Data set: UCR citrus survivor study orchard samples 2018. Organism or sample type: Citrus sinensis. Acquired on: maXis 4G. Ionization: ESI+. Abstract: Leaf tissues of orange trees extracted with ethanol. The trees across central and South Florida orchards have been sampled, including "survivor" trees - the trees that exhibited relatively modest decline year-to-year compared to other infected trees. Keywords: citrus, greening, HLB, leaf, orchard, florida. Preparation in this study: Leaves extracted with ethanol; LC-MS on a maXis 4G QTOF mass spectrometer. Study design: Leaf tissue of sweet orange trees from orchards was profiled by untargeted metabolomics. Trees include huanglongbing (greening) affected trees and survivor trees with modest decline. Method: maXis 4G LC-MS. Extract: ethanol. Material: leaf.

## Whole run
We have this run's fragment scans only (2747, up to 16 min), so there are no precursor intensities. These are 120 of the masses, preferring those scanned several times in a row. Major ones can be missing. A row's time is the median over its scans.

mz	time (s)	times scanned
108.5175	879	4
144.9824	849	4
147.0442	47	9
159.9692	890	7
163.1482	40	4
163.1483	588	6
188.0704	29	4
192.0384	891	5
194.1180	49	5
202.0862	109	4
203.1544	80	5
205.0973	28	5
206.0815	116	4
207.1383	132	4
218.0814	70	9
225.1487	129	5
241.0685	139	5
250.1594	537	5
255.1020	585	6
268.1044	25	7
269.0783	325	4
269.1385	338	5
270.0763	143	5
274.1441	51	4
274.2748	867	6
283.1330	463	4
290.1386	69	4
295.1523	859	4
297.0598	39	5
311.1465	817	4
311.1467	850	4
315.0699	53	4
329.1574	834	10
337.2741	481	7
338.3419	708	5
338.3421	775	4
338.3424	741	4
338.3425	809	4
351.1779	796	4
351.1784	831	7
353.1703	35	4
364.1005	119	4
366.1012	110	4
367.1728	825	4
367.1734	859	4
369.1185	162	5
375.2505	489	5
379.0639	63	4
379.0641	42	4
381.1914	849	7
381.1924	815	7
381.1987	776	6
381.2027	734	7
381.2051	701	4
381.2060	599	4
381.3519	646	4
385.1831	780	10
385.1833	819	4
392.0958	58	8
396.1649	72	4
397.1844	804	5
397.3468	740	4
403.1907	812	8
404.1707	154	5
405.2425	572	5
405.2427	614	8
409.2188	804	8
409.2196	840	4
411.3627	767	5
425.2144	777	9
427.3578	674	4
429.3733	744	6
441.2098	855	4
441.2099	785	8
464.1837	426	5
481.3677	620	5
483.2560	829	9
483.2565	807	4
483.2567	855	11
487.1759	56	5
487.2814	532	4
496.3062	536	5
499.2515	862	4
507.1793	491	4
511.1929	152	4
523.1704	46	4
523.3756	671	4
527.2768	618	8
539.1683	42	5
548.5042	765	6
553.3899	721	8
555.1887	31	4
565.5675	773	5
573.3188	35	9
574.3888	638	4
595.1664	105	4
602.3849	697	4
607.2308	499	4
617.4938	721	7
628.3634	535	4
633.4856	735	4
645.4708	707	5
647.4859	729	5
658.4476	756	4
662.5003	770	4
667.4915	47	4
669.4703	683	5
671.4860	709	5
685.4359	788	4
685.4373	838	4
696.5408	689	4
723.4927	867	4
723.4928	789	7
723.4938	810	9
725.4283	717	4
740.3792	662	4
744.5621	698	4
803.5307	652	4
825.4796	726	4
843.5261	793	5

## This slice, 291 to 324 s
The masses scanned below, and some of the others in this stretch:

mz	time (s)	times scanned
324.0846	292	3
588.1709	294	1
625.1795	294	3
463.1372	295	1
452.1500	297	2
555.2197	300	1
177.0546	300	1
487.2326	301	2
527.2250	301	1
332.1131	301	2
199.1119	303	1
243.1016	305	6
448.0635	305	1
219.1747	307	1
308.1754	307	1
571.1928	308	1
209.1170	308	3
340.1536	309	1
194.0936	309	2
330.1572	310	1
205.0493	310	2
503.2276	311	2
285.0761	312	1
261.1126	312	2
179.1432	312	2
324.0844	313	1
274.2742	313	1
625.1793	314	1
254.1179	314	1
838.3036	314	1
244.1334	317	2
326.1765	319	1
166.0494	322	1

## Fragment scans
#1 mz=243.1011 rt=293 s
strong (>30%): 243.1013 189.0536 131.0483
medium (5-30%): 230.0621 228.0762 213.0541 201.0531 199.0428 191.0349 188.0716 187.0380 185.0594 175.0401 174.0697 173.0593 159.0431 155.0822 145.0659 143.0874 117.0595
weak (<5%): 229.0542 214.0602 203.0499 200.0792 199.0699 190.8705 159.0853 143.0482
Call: Ion formula C15H15O3+; adduct and structure open. Class: Coumarins and derivatives.
Peak formulas, by exact mass: 131.0483 = C9H7O+ (C6H8O2 lost); 143.0482 = C10H7O+ (C5H8O2 lost); 159.0431 = C10H7O2+ (C5H8O lost); 173.0593 = C11H9O2+ (C4H6O lost); 185.0594 = C12H9O2+ (C3H6O lost); 187.0380 = C11H7O3+ (C4H8 lost); 189.0536 = C11H9O3+ (C4H6 lost); 213.0541 = C13H9O3+ (C2H6 lost); 243.1013 = C15H15O3+ precursor

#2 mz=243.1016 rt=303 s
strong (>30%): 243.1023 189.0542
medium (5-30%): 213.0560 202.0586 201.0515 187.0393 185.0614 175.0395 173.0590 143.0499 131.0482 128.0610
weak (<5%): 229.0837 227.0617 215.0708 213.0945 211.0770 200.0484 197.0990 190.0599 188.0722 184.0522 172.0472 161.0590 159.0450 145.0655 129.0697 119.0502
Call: Ion formula C15H15O3+; adduct and structure open. Class: Coumarins and derivatives.
Peak formulas, by exact mass: 128.0610 = C10H8+•; 129.0697 = C10H9+ (C5H6O3 lost); 131.0482 = C9H7O+ (C6H8O2 lost); 143.0499 = C10H7O+ (C5H8O2 lost); 145.0655 = C10H9O+ (C5H6O2 lost); 161.0590 = C10H9O2+ (C5H6O lost); 173.0590 = C11H9O2+ (C4H6O lost); 175.0395 = C10H7O3+ (C5H8 lost); 187.0393 = C11H7O3+ (C4H8 lost); 189.0542 = C11H9O3+ (C4H6 lost); 215.0708 = C13H11O3+ (C2H4 lost); 243.1023 = C15H15O3+ precursor

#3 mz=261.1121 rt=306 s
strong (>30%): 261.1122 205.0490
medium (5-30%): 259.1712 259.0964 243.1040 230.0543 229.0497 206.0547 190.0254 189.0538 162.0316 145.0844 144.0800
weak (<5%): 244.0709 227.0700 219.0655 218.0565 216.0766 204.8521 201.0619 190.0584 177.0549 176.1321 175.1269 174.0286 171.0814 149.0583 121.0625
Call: Ion C15H17O4+, likely [M+H]+ of C15H16O4; structure open.
Peak formulas, by exact mass: 162.0316 = C9H6O3+•; 177.0549 = C10H9O3+ (C5H8O lost); 189.0538 = C11H9O3+ (C4H8O lost); 190.0254 = C10H6O4+•; 205.0490 = C11H9O4+ (C4H8 lost); 227.0700 = C14H11O3+; 261.1122 = C15H17O4+ precursor

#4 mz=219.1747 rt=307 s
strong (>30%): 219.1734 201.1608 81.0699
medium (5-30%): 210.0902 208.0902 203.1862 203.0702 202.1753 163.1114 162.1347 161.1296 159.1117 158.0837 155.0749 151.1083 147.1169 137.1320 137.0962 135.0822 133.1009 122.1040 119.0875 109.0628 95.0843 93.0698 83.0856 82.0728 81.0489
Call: Ion formula C15H23O+; adduct and structure open.

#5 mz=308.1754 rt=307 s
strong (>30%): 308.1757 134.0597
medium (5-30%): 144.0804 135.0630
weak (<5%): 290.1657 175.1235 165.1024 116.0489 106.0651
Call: [M+H]+ of C19H21N3O, probably Evodiamide, CNc1ccccc1C(=O)N(C)CCc1c[nH]c2ccccc12.
Peak formulas, by exact mass: 134.0597 = C8H8NO+ (*C(=O)c1ccccc1NC); 144.0804 = C10H10N+ (*CCc1c[nH]c2ccccc12); 308.1757 = C19H22N3O+ precursor
Candidates for C19H21N3O [M+H]+, with the chance of each: Evodiamide, CNc1ccccc1C(=O)N(C)CCc1c[nH]c2ccccc12 0.74; none of these 0.26

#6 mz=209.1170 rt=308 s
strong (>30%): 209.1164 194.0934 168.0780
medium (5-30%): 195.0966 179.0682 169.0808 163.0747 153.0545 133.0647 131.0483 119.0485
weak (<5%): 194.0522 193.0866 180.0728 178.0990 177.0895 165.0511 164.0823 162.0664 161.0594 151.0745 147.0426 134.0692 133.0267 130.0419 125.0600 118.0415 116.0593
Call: Tentatively Elemicin, C=CCc1cc(OC)c(OC)c(OC)c1 (C12H16O3, [M+H]+). Class: Phenol ethers.
Peak formulas, by exact mass: 119.0485 = C8H7O+ (C4H10O2 lost); 131.0483 = C9H7O+; 133.0647 = C9H9O+ (C3H8O2 lost); 153.0545 = C8H9O3+ (C4H8 lost); 161.0594 = C10H9O2+; 163.0747 = C10H11O2+ (C2H6O lost); 168.0780 = C9H12O3+•; 194.0934 = C11H14O3+•; 209.1164 = C12H17O3+ precursor
Candidates for C12H16O3 [M+H]+, with the chance of each: Elemicin, C=CCc1cc(OC)c(OC)c(OC)c1 0.54; gamma-Asarone, C=CCc1cc(OC)c(OC)cc1OC 0.15; 1,2,3-trimethoxy-4-prop-2-enylbenzene, C=CCc1ccc(OC)c(OC)c1OC 0.05; none of these 0.26

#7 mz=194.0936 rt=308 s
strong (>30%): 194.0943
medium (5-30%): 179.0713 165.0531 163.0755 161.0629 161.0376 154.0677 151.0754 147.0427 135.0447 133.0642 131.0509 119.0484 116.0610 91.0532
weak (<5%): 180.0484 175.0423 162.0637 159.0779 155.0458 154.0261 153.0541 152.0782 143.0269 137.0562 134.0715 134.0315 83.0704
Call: Likely calcium adduct ion: CaC5H18N2O3+.

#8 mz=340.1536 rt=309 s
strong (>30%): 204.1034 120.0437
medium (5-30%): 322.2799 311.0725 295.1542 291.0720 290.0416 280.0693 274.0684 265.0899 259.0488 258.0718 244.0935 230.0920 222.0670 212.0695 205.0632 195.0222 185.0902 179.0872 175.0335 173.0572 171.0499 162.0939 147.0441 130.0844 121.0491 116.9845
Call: Ion formula C20H22NO4+; adduct and structure open. A better scan would help confirm this.

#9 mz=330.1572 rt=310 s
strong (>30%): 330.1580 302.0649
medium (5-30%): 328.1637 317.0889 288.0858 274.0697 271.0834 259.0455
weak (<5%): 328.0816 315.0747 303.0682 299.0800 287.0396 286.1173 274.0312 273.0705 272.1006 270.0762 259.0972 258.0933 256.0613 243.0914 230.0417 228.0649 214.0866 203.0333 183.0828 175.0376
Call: Elutes with scan 5, and together they fit one molecule, C19H21N3O, as [M+H]+ there and [M+Na]+ here. The ion is then C19H21N3NaO+.

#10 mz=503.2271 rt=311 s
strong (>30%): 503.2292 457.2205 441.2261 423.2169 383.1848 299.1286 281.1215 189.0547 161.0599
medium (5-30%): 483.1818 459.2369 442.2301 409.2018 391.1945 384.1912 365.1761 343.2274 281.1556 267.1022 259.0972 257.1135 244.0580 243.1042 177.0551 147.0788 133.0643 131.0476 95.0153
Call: Ion formula probably C27H35O9+.
Peak formulas, by exact mass: 133.0643 = C9H9O+; 161.0599 = C10H9O2+; 177.0551 = C10H9O3+; 189.0547 = C11H9O3+; 244.0580 = C10H12O7+•; 259.0972 = C15H15O4+; 267.1022 = C17H15O3+; 281.1215 = C11H21O8+; 299.1286 = C18H19O4+; 343.2274 = C22H31O3+ (C5H4O6 lost); 365.1761 = C23H25O4+ (C4H10O5 lost); 383.1848 = C23H27O5+ (C4H8O4 lost); 409.2018 = C25H29O5+ (C2H6O4 lost); 423.2169 = C26H31O5+ (CH4O4 lost); 441.2261 = C26H33O6+ (CH2O3 lost); 457.2205 = C26H33O7+ (CH2O2 lost); 459.2369 = C26H35O7+ (CO2 lost); 503.2292 = C27H35O9+ precursor

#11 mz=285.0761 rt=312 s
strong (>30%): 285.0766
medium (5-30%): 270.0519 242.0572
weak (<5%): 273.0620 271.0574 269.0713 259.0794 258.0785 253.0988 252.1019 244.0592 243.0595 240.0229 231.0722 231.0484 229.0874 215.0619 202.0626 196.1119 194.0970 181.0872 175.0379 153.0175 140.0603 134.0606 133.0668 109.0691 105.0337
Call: Likely Acacetin, COc1ccc(-c2cc(=O)c3c(O)cc(O)cc3o2)cc1 or a close isomer (C16H12O5, [M+H]+). Class: Flavonoids.
Peak formulas, by exact mass: 153.0175 = C7H5O4+ (C9H8O lost); 242.0572 = C14H10O4+•; 270.0519 = C15H10O5+•; 285.0766 = C16H13O5+ precursor
Candidates for C16H12O5 [M+H]+, with the chance of each: Acacetin, COc1ccc(-c2cc(=O)c3c(O)cc(O)cc3o2)cc1 0.25; Genkwanin, COc1cc(O)c2c(=O)cc(-c3ccc(O)cc3)oc2c1 0.09; 2-(3,4-dihydroxyphenyl)-7-methoxychromen-4-one, COc1ccc2c(=O)cc(-c3ccc(O)c(O)c3)oc2c1 0.03; none of these 0.63

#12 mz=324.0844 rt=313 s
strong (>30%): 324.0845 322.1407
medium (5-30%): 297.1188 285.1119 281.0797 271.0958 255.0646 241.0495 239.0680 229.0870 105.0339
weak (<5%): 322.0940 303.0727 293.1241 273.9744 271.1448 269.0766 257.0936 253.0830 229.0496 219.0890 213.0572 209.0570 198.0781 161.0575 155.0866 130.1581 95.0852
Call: Ion formula C16H15NNaO5+; adduct and structure open. Another ion of the same compound would help confirm this.

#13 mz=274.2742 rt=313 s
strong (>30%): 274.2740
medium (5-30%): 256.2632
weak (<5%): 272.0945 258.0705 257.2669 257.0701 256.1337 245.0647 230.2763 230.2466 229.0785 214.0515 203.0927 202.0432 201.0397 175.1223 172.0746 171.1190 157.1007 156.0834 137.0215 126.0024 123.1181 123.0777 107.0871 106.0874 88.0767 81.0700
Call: Ion formula C16H36NO2+; adduct and structure open.

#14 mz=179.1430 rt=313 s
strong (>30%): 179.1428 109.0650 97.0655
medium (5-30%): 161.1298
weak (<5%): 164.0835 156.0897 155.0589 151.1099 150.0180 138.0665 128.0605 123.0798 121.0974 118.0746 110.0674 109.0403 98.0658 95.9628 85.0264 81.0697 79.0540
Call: Ion formula C12H19O+; adduct and structure open. Another ion of the same compound would help confirm this.
Peak formulas, by exact mass: 79.0540 = C6H7+ (C6H12O lost); 97.0655 = C6H9O+ (C6H10 lost); 109.0650 = C7H9O+ (C5H10 lost); 123.0798 = C8H11O+ (C4H8 lost); 179.1428 = C12H19O+ precursor

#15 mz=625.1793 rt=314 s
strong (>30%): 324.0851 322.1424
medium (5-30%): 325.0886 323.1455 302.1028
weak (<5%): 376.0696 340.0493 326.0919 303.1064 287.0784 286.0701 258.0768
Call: Ion formula C32H30N2NaO10+; adduct and structure open. Class: Quinolines and derivatives.
Peak formulas, by exact mass: 302.1028 = C16H16NO5+

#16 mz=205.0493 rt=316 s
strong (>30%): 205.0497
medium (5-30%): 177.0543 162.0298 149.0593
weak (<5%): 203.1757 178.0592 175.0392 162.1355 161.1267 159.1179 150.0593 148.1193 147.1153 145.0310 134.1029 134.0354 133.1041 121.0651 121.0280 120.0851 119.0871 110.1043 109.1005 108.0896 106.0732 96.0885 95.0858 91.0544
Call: Ion C11H9O4+, likely [M+H]+ of C11H8O4; structure open.
Peak formulas, by exact mass: 91.0544 = C7H7+ (C4H2O4 lost); 121.0280 = C7H5O2+ (C4H4O2 lost); 121.0651 = C8H9O+ (C3O3 lost); 134.0354 = C8H6O2+•; 149.0593 = C9H9O2+ (C2O2 lost); 175.0392 = C10H7O3+ (CH2O lost); 177.0543 = C10H9O3+ (CO lost); 205.0497 = C11H9O4+ precursor

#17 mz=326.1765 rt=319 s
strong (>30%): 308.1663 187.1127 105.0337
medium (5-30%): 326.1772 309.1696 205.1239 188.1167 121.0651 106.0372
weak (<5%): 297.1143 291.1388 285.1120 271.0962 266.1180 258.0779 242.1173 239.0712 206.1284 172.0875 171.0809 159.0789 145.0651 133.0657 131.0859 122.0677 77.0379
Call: Ion formula probably C20H24NO3+. Another ion of the same compound would help confirm this.
Peak formulas, by exact mass: 105.0337 = C7H5O+; 121.0651 = C8H9O+; 326.1772 = C20H24NO3+ precursor

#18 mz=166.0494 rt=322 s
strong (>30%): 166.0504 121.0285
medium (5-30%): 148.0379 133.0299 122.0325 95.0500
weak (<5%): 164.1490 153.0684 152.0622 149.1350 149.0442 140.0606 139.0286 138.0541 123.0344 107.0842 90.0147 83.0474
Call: Ion formula probably C8H8NO3+. A better scan would help confirm this.
Peak formulas, by exact mass: 95.0500 = C6H7O+ (C2HNO2 lost); 121.0285 = C7H5O2+ (CH3NO lost); 166.0504 = C8H8NO3+ precursor

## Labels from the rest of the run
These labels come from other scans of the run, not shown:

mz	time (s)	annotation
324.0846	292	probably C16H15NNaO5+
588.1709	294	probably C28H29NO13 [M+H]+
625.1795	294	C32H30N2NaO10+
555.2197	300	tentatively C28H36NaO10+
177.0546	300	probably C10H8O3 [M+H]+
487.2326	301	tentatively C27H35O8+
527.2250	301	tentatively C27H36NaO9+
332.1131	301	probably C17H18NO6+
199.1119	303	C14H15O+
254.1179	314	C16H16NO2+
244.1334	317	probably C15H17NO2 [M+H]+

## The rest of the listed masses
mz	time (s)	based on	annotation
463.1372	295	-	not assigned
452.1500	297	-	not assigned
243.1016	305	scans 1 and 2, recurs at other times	C15H15O3+ (perhaps background, or a peak's tail)
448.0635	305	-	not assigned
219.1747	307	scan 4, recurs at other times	probably C15H23O+ (perhaps background, or a peak's tail)
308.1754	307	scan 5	likely Evodiamide, C19H21N3O [M+H]+
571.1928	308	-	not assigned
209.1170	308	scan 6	tentatively Elemicin, C12H16O3 [M+H]+
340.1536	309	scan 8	probably C20H22NO4+
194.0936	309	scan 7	probably a calcium adduct ion
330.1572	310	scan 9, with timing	probably [M+Na]+ of the molecule that gives 308.1754 (likely Evodiamide)
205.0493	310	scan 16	probably C11H8O4 [M+H]+
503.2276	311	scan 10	tentatively C27H35O9+
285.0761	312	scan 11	likely Acacetin or an isomer, C16H12O5 [M+H]+
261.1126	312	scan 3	probably C15H16O4 [M+H]+
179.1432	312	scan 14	probably C12H19O+
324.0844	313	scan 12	probably C16H15NNaO5+
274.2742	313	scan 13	probably C16H36NO2+
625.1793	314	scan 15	C32H30N2NaO10+
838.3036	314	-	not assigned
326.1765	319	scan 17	tentatively C20H24NO3+
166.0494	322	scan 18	tentatively C8H8NO3+

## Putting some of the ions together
- At 307 s, 2 masses probably come from one molecule, likely Evodiamide (C19H21N3O): 308.1754 [M+H]+ and 330.1572 [M+Na]+.